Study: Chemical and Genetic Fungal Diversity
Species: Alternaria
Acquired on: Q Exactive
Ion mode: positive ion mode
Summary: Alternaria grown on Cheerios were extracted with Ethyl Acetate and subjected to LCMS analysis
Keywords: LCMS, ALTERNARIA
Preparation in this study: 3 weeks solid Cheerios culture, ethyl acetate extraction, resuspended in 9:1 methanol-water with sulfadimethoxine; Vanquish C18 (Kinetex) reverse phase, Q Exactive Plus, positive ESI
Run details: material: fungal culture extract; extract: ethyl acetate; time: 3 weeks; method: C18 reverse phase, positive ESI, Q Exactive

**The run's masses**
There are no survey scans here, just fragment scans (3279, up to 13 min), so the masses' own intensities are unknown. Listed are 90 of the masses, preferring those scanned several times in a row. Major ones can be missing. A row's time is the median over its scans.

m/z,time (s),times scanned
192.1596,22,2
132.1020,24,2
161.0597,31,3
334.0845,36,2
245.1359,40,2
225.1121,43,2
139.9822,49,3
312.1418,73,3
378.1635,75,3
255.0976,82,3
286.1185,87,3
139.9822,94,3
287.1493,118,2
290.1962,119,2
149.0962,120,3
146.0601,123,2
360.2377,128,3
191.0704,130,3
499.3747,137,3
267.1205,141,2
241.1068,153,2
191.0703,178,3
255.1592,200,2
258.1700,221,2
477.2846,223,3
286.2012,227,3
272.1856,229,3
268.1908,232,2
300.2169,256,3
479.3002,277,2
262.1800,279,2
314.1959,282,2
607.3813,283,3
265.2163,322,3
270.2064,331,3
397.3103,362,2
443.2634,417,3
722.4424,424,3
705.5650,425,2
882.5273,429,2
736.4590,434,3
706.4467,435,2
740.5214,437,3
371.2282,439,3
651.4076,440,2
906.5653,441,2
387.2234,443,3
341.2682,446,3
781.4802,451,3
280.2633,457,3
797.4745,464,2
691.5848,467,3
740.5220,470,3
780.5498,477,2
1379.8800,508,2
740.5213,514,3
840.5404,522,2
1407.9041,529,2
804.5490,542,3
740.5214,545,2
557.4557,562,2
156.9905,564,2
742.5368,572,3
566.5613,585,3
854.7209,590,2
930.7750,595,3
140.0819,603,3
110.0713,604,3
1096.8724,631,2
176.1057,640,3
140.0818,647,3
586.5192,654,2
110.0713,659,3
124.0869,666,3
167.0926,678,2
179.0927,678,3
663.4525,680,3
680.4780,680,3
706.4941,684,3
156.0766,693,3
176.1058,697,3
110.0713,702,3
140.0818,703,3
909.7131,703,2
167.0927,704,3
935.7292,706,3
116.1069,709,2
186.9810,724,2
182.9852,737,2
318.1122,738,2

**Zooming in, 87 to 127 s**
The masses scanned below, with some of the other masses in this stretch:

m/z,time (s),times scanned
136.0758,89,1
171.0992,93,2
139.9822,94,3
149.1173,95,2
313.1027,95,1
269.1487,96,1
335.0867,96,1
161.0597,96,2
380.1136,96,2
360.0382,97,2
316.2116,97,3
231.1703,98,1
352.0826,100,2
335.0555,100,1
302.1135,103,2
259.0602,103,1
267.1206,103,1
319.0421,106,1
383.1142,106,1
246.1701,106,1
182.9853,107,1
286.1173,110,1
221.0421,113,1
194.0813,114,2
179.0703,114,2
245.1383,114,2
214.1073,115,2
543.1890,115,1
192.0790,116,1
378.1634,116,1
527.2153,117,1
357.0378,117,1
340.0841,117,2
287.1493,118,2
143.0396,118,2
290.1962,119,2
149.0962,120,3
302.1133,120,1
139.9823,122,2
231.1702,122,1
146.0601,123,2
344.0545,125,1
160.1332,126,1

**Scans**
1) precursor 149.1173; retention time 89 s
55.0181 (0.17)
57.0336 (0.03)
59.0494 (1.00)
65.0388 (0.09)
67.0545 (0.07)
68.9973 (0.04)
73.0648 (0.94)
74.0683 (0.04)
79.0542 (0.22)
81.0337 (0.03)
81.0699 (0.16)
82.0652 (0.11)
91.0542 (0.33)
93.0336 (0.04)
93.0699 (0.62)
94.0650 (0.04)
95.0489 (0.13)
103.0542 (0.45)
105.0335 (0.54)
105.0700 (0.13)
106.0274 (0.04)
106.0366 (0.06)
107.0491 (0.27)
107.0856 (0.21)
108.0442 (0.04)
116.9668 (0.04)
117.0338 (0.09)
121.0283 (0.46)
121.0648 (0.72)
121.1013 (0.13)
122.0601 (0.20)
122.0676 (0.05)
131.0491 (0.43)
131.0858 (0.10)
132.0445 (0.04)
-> Likely formula C7H16O3 ([M+H]+, ion C7H17O3+).

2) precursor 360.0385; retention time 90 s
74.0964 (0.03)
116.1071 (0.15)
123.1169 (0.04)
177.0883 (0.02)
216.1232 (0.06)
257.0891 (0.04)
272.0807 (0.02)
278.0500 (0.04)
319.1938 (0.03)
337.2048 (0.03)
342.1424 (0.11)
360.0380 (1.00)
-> Fragments with one fitting formula: 123.1169 C9H15+, 116.1071 C6H14NO+, 74.0964 C4H12N+. No formula scored well. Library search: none.

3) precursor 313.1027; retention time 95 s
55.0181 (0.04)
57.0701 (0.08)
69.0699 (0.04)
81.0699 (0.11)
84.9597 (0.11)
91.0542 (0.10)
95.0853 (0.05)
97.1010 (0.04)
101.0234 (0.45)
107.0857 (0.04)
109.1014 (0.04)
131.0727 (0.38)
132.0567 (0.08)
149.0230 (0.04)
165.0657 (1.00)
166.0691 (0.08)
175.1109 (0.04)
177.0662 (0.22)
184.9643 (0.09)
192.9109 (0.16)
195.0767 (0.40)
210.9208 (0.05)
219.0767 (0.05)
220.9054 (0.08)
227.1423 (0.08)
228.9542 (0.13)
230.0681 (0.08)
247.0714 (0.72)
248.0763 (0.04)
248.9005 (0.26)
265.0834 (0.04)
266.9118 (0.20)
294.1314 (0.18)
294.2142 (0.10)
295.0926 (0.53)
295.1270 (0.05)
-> Likely formula C13H16N2O7 ([M+H]+, ion C13H17N2O7+). Estimated probability 0.89.
Chance of each structure for C13H16N2O7 [M+H]+: O=C(O)CCC(=O)NC(CO)C(O)c1ccc([N+](=O)[O-])cc1: 0.27 | CC(C(=O)O)C(=O)NC(CO)C(O)c1ccc([N+](=O)[O-])cc1 (in silico): 0.11 | other: 0.62
Peak formulas, by exact mass: 295.0926 = C13H15N2O6+ | 247.0714 = C12H11N2O4+ | 219.0767 = C11H11N2O3+ | 195.0767 = C9H11N2O3+ | 177.0662 = C9H9N2O2+ | 175.1109 = C12H15O+ | 165.0657 = C8H9N2O2+ | 149.0230 = C8H5O3+ | 131.0727 = C9H9N+• | 107.0857 = C8H11+ | 101.0234 = C4H5O3+ | 97.1010 = C7H13+ | 95.0853 = C7H11+ | 91.0542 = C7H7+ | 81.0699 = C6H9+ | 69.0699 = C5H9+ | 57.0701 = C4H9+ | 55.0181 = C3H3O+

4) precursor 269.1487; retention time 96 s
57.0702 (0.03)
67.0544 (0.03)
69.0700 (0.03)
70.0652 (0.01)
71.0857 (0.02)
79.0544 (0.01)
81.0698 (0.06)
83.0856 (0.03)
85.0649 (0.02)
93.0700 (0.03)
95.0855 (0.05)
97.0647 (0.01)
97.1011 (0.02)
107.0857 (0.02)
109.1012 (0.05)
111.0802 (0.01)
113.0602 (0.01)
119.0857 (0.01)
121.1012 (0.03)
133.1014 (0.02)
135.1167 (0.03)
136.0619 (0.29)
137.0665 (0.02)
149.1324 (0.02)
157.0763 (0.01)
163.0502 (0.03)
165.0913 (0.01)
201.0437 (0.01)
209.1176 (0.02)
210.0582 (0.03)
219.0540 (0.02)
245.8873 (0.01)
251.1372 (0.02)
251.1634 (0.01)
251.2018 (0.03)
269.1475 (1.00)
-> Fragments with one fitting formula: 136.0619 C5H6N5+, 135.1167 C10H15+, 133.1014 C10H13+, 109.1012 C8H13+, 107.0857 C8H11+, 97.1011 C7H13+, 95.0855 C7H11+, 93.0700 C7H9+, 85.0649 C5H9O+, 83.0856 C6H11+, 81.0698 C6H9+, 71.0857 C5H11+, 69.0700 C5H9+, 67.0544 C5H7+, 57.0702 C4H9+. No formula scored well. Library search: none.

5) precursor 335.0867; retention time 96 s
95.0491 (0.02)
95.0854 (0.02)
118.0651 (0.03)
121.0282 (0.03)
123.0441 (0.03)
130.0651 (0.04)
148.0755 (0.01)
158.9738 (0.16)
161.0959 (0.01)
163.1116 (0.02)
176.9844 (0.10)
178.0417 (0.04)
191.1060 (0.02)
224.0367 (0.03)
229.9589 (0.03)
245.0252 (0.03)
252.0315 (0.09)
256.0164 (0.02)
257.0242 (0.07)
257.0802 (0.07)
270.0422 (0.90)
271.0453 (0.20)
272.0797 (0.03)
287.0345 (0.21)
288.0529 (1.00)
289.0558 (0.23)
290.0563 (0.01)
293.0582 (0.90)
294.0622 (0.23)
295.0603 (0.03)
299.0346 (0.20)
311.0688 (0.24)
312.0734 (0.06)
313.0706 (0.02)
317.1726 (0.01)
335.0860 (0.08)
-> Reads as calcium adduct ion (CaC11H21NO8+). Estimated probability 0.54.

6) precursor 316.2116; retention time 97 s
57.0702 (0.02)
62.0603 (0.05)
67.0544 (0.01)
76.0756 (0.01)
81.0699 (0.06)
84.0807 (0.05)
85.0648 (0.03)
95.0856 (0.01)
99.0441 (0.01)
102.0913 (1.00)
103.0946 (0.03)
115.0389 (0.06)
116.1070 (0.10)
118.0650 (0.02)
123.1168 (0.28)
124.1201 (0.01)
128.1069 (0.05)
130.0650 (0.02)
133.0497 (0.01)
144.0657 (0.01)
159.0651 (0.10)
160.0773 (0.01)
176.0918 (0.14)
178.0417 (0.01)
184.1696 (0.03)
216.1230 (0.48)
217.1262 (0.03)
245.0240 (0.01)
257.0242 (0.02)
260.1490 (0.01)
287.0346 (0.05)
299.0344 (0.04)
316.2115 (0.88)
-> [M+H]+ of C16H29NO5; a weak lead is COC(=O)CCC(=O)OCCN1C(C)(C)CC(O)CC1(C)C or something close to it. Estimated probability 0.52.
Chance of each structure for C16H29NO5 [M+H]+: COC(=O)CCC(=O)OCCN1C(C)(C)CC(O)CC1(C)C: 0.16 | C=C(CC(=O)OC)OOCCN1C(C)(C)CC(O)CC1(C)C: 0.06 | COC(=O)CCC(=O)OCCN1C(C)(C)CCC(O)C1(C)C: 0.05 | COC(=O)CCC(=O)OC1CC(C)(C)N(CCO)C(C)(C)C1 (in silico): 0.03 | other: 0.70
Peak formulas, by exact mass: 316.2115 = C16H30NO5+ (precursor) | 216.1230 = C10H18NO4+ | 176.0918 = C7H14NO4+ | 159.0651 = C7H11O4+ | 128.1069 = C7H14NO+ | 123.1168 = C9H15+ | 116.1070 = C6H14NO+ | 115.0389 = C5H7O3+ | 102.0913 = C5H12NO+ | 84.0807 = C5H10N+ | 81.0699 = C6H9+ | 62.0603 = C2H8NO+

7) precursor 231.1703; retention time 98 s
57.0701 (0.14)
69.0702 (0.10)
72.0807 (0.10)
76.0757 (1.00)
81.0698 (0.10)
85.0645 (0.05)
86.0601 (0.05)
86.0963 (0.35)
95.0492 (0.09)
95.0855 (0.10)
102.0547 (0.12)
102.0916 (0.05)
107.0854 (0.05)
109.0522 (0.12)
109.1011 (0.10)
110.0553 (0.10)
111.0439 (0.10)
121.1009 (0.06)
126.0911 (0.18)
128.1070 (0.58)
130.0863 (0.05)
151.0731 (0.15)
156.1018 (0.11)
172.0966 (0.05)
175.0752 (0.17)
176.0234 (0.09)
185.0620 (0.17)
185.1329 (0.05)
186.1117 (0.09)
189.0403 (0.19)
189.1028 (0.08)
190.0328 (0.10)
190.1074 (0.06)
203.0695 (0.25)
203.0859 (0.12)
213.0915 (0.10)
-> Likely formula C11H22N2O3 ([M+H]+, ion C11H23N2O3+). This scan alone may not settle the call. Estimated probability 0.72.
Peak formulas, by exact mass: 186.1117 = C9H16NO3+ | 172.0966 = C8H14NO3+ | 156.1018 = C8H14NO2+ | 130.0863 = C6H12NO2+ | 128.1070 = C7H14NO+ | 126.0911 = C7H12NO+ | 111.0439 = C6H7O2+ | 109.1011 = C8H13+ | 109.0522 = C6H7NO+• | 107.0854 = C8H11+ | 102.0916 = C5H12NO+ | 102.0547 = C4H8NO2+ | 95.0855 = C7H11+ | 95.0492 = C6H7O+ | 86.0963 = C5H12N+ | 86.0601 = C4H8NO+ | 85.0645 = C5H9O+ | 81.0698 = C6H9+ | 76.0757 = C3H10NO+ | 72.0807 = C4H10N+ | 69.0702 = C5H9+ | 57.0701 = C4H9+

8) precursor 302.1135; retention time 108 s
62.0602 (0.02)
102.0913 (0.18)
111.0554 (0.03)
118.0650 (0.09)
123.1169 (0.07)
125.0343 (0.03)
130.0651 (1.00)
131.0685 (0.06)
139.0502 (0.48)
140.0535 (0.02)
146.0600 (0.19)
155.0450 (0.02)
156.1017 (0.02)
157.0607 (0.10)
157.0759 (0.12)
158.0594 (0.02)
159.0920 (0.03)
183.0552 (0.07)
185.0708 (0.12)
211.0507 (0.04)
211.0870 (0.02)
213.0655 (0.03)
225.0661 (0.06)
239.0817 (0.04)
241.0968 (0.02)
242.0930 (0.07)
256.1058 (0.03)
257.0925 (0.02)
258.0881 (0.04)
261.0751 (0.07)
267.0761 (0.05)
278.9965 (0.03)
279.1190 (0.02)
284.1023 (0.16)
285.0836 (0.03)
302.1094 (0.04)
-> Likely formula C15H15N3O4 ([M+H]+, ion C15H16N3O4+). Estimated probability 0.97.
Peak formulas, by exact mass: 284.1023 = C15H14N3O3+ | 267.0761 = C15H11N2O3+ | 242.0930 = C13H12N3O2+ | 225.0661 = C13H9N2O2+ | 185.0708 = C11H9N2O+ | 183.0552 = C11H7N2O+ | 157.0759 = C10H9N2+ | 157.0607 = C6H9N2O3+ | 146.0600 = C9H8NO+ | 139.0502 = C6H7N2O2+ | 130.0651 = C9H8N+ | 118.0650 = C8H8N+

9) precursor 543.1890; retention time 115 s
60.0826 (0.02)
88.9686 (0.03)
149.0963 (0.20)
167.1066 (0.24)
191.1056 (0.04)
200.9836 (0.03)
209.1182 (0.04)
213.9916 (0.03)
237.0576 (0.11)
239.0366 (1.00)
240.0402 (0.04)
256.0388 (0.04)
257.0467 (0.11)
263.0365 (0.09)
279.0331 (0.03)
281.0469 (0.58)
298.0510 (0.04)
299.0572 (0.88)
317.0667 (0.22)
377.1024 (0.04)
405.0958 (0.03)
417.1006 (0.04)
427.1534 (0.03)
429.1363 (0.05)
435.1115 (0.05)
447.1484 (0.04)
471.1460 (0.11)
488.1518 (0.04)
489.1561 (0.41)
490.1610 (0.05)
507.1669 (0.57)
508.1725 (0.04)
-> Precursor loses 2 H2O to 507.1669. Fragments with one fitting formula: 149.0963 C10H13O+. No formula scored well. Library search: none.

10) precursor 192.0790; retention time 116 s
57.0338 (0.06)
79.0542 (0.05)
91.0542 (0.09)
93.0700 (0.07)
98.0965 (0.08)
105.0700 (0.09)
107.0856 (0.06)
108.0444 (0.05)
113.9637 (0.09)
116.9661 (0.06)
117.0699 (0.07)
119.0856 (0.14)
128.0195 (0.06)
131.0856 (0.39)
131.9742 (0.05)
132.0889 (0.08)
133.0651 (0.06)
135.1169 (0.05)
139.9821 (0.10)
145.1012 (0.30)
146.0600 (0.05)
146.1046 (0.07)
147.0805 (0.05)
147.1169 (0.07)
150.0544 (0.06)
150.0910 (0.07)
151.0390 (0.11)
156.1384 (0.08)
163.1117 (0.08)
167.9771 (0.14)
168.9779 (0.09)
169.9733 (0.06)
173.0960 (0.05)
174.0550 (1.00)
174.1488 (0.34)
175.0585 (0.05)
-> Fragments with one fitting formula: 131.0856 C10H11+, 119.0856 C9H11+, 117.0699 C9H9+, 98.0965 C6H12N+, 91.0542 C7H7+, 57.0338 C3H5O+. No formula scored well. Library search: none.

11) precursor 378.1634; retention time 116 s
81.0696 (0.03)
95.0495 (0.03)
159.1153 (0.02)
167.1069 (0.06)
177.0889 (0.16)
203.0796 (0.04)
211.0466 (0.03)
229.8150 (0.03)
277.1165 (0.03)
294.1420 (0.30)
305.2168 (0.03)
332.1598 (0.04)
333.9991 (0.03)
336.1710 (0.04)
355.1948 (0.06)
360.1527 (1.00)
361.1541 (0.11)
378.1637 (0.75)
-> Precursor loses H2O to 360.1527. Tentative formulas, best first: C16H25N3NaO6+ 0.79. Top candidate: [M+Na]+ of C16H25N3O6. If C16H25N3NaO6+: fragments: 360.1527 C16H23N3NaO5+, 294.1420 C12H21N3NaO4+, 203.0796 C9H12N2NaO2+, 177.0889 C9H14NaO2+, 167.1069 C10H15O2+. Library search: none.

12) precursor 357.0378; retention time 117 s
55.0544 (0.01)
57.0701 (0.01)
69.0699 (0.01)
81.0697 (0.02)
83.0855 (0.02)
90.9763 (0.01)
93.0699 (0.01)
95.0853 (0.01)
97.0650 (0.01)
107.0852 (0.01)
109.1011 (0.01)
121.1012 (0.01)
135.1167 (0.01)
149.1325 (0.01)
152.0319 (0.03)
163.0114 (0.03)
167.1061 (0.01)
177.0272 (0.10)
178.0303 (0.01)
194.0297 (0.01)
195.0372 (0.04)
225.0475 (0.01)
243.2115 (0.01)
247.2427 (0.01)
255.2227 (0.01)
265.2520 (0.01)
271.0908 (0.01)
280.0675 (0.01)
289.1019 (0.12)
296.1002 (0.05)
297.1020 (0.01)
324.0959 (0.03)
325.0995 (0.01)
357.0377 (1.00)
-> Best ion formula, uncertain: C13H16Cl2N2NaO4+. Another ion of the same compound would help confirm this. Estimated probability 0.73.
Peak formulas, by exact mass: 357.0377 = C13H16Cl2N2NaO4+ (precursor) | 195.0372 = C6H8N2NaO4+ | 177.0272 = C6H6N2NaO3+ | 167.1061 = C10H15O2+ | 163.0114 = C5H4N2NaO3+ | 152.0319 = C5H7NNaO3+ | 135.1167 = C10H15+ | 109.1011 = C8H13+ | 107.0852 = C8H11+ | 97.0650 = C6H9O+ | 95.0853 = C7H11+ | 93.0699 = C7H9+ | 83.0855 = C6H11+ | 81.0697 = C6H9+ | 69.0699 = C5H9+ | 57.0701 = C4H9+ | 55.0544 = C4H7+

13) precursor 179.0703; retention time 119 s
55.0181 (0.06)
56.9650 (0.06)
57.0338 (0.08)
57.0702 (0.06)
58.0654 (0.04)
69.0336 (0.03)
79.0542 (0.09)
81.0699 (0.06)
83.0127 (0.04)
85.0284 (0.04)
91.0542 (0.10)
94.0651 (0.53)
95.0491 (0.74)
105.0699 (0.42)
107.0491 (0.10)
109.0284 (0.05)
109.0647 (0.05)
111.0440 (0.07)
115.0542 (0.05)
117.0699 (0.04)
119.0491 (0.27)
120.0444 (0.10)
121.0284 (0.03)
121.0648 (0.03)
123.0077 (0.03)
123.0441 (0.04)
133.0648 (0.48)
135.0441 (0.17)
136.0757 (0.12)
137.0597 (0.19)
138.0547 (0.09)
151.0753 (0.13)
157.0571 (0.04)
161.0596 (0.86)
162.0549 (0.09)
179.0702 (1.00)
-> Likely formula C10H10O3 ([M+H]+, ion C10H11O3+). Estimated probability 0.85.
Peak formulas, by exact mass: 179.0702 = C10H11O3+ (precursor) | 161.0596 = C10H9O2+ | 151.0753 = C9H11O2+ | 137.0597 = C8H9O2+ | 135.0441 = C8H7O2+ | 133.0648 = C9H9O+ | 123.0441 = C7H7O2+ | 121.0284 = C7H5O2+ | 119.0491 = C8H7O+ | 117.0699 = C9H9+ | 115.0542 = C9H7+ | 111.0440 = C6H7O2+ | 109.0647 = C7H9O+ | 109.0284 = C6H5O2+ | 107.0491 = C7H7O+ | 105.0699 = C8H9+ | 95.0491 = C6H7O+ | 91.0542 = C7H7+ | 85.0284 = C4H5O2+ | 83.0127 = C4H3O2+ | 81.0699 = C6H9+ | 79.0542 = C6H7+ | 69.0336 = C4H5O+ | 57.0338 = C3H5O+ | 55.0181 = C3H3O+

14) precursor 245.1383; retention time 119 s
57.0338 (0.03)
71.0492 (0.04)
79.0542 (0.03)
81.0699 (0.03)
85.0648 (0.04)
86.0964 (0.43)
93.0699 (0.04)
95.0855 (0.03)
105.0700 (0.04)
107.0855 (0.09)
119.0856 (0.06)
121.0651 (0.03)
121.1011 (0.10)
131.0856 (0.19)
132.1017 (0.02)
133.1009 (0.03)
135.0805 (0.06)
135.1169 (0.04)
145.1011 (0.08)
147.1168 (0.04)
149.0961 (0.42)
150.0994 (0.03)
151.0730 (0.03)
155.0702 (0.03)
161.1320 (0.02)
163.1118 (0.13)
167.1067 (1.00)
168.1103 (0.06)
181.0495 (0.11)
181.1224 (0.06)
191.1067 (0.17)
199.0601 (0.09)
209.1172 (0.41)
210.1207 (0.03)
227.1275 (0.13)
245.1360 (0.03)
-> Precursor loses H2O to 227.1275, 2 H2O to 209.1172, 3 H2O to 191.1067. Fragments with one fitting formula: 107.0855 C8H11+, 86.0964 C5H12N+. No formula scored well. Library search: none.

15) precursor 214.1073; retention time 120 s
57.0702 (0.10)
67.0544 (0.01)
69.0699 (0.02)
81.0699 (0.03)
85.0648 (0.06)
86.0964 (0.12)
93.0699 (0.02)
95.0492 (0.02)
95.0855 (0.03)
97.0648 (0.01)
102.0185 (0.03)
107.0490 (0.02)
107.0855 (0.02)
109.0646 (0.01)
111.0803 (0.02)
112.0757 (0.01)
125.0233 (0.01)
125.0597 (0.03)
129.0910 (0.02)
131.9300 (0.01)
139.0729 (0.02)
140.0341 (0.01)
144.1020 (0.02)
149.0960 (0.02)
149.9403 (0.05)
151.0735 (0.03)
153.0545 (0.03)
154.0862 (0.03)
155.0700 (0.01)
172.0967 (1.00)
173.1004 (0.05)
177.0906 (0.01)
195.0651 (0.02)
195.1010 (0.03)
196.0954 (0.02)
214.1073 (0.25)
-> Likely formula C10H15NO4 ([M+H]+, ion C10H16NO4+). Estimated probability 0.78.
Peak formulas, by exact mass: 214.1073 = C10H16NO4+ (precursor) | 172.0967 = C8H14NO3+ | 86.0964 = C5H12N+ | 85.0648 = C5H9O+ | 57.0702 = C4H9+

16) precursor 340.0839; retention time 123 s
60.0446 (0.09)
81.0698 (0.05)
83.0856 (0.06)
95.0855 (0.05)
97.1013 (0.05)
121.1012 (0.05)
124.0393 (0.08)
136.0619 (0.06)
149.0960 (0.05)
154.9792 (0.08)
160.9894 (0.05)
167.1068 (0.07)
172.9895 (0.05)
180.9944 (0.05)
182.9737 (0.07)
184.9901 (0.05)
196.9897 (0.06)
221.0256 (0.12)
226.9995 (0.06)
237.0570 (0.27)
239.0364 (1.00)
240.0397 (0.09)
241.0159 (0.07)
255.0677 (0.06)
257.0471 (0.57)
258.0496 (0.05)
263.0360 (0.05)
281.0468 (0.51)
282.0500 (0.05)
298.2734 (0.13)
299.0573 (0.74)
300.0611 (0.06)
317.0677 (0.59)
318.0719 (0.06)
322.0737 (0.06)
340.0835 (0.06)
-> Reads as iron adduct ion (FeC14H22NO5+). Estimated probability 0.70.

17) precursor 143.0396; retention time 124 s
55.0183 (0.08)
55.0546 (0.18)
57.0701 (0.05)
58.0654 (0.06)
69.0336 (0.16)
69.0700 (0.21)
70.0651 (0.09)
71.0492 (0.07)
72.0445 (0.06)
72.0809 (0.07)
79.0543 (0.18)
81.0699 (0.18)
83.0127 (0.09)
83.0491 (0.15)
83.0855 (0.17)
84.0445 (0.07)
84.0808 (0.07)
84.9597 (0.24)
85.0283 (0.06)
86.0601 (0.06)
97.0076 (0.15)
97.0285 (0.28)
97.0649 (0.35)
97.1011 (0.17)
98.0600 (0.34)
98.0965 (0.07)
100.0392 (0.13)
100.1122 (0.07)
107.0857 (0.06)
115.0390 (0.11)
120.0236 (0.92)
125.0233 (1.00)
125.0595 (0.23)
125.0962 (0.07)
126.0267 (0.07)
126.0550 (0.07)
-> Fragments with one fitting formula: 98.0600 C5H8NO+, 97.0649 C6H9O+, 84.0445 C4H6NO+, 83.0491 C5H7O+, 81.0699 C6H9+, 79.0543 C6H7+, 72.0445 C3H6NO+, 71.0492 C4H7O+, 70.0651 C4H8N+, 69.0700 C5H9+, 69.0336 C4H5O+. No formula scored well. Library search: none.

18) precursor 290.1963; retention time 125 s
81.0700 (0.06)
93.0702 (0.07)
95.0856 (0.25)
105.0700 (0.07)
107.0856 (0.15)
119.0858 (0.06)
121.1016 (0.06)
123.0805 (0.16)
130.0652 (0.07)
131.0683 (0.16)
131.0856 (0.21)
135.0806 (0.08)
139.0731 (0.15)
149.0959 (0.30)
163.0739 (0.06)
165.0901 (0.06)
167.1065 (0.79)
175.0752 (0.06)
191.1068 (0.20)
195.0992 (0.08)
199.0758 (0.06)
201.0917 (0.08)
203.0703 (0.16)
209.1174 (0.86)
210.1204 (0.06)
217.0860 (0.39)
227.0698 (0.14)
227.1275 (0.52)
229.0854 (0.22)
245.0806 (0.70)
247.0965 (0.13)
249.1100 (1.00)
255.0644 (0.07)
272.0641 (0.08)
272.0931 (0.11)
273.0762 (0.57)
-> Best ion formula, uncertain: C14H28NO5+. Another ion of the same compound would help confirm this. Some main peaks are unassigned, so the spectrum may be mixed.

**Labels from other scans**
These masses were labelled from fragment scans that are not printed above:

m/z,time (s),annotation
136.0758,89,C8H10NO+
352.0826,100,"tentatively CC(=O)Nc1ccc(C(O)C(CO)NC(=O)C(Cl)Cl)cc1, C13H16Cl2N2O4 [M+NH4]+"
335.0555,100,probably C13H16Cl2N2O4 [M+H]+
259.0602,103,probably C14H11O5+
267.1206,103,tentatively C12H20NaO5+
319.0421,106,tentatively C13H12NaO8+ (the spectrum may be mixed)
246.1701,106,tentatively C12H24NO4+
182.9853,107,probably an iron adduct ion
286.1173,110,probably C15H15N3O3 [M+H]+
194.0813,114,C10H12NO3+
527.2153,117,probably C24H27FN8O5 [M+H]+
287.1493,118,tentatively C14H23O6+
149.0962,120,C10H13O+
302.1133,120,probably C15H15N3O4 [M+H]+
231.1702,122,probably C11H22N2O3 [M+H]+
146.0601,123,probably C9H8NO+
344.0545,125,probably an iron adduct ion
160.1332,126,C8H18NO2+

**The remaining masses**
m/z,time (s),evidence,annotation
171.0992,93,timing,probably [M+Na]+ of the molecule that gives 149.1173 (C7H16O3)
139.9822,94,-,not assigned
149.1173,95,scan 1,probably C7H16O3 [M+H]+
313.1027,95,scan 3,probably C13H16N2O7 [M+H]+
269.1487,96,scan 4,not assigned
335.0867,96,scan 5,probably a calcium adduct ion
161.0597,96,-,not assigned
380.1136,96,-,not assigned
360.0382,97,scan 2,not assigned
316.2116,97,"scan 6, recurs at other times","tentatively COC(=O)CCC(=O)OCCN1C(C)(C)CC(O)CC1(C)C or an isomer, C16H29NO5 [M+H]+, usually a lab contaminant (perhaps background, or a peak's tail)"
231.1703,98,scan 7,probably C11H22N2O3 [M+H]+
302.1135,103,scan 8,probably C15H15N3O4 [M+H]+
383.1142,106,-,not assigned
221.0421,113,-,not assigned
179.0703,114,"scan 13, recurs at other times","probably C10H10O3 [M+H]+ (perhaps background, or a peak's tail)"
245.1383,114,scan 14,not assigned
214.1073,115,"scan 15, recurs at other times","probably C10H15NO4 [M+H]+ (perhaps background, or a peak's tail)"
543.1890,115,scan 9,not assigned
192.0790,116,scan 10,not assigned
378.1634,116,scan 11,not assigned
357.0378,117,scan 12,tentatively C13H16Cl2N2NaO4+
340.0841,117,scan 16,probably an iron adduct ion
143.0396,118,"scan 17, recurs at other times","not assigned (perhaps background, or a peak's tail)"
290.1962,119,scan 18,tentatively C14H28NO5+ (the spectrum may be mixed)
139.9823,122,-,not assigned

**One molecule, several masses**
- At 95 s, 2 masses probably come from one molecule, C7H16O3: 149.1173 [M+H]+ and 171.0992 [M+Na]+.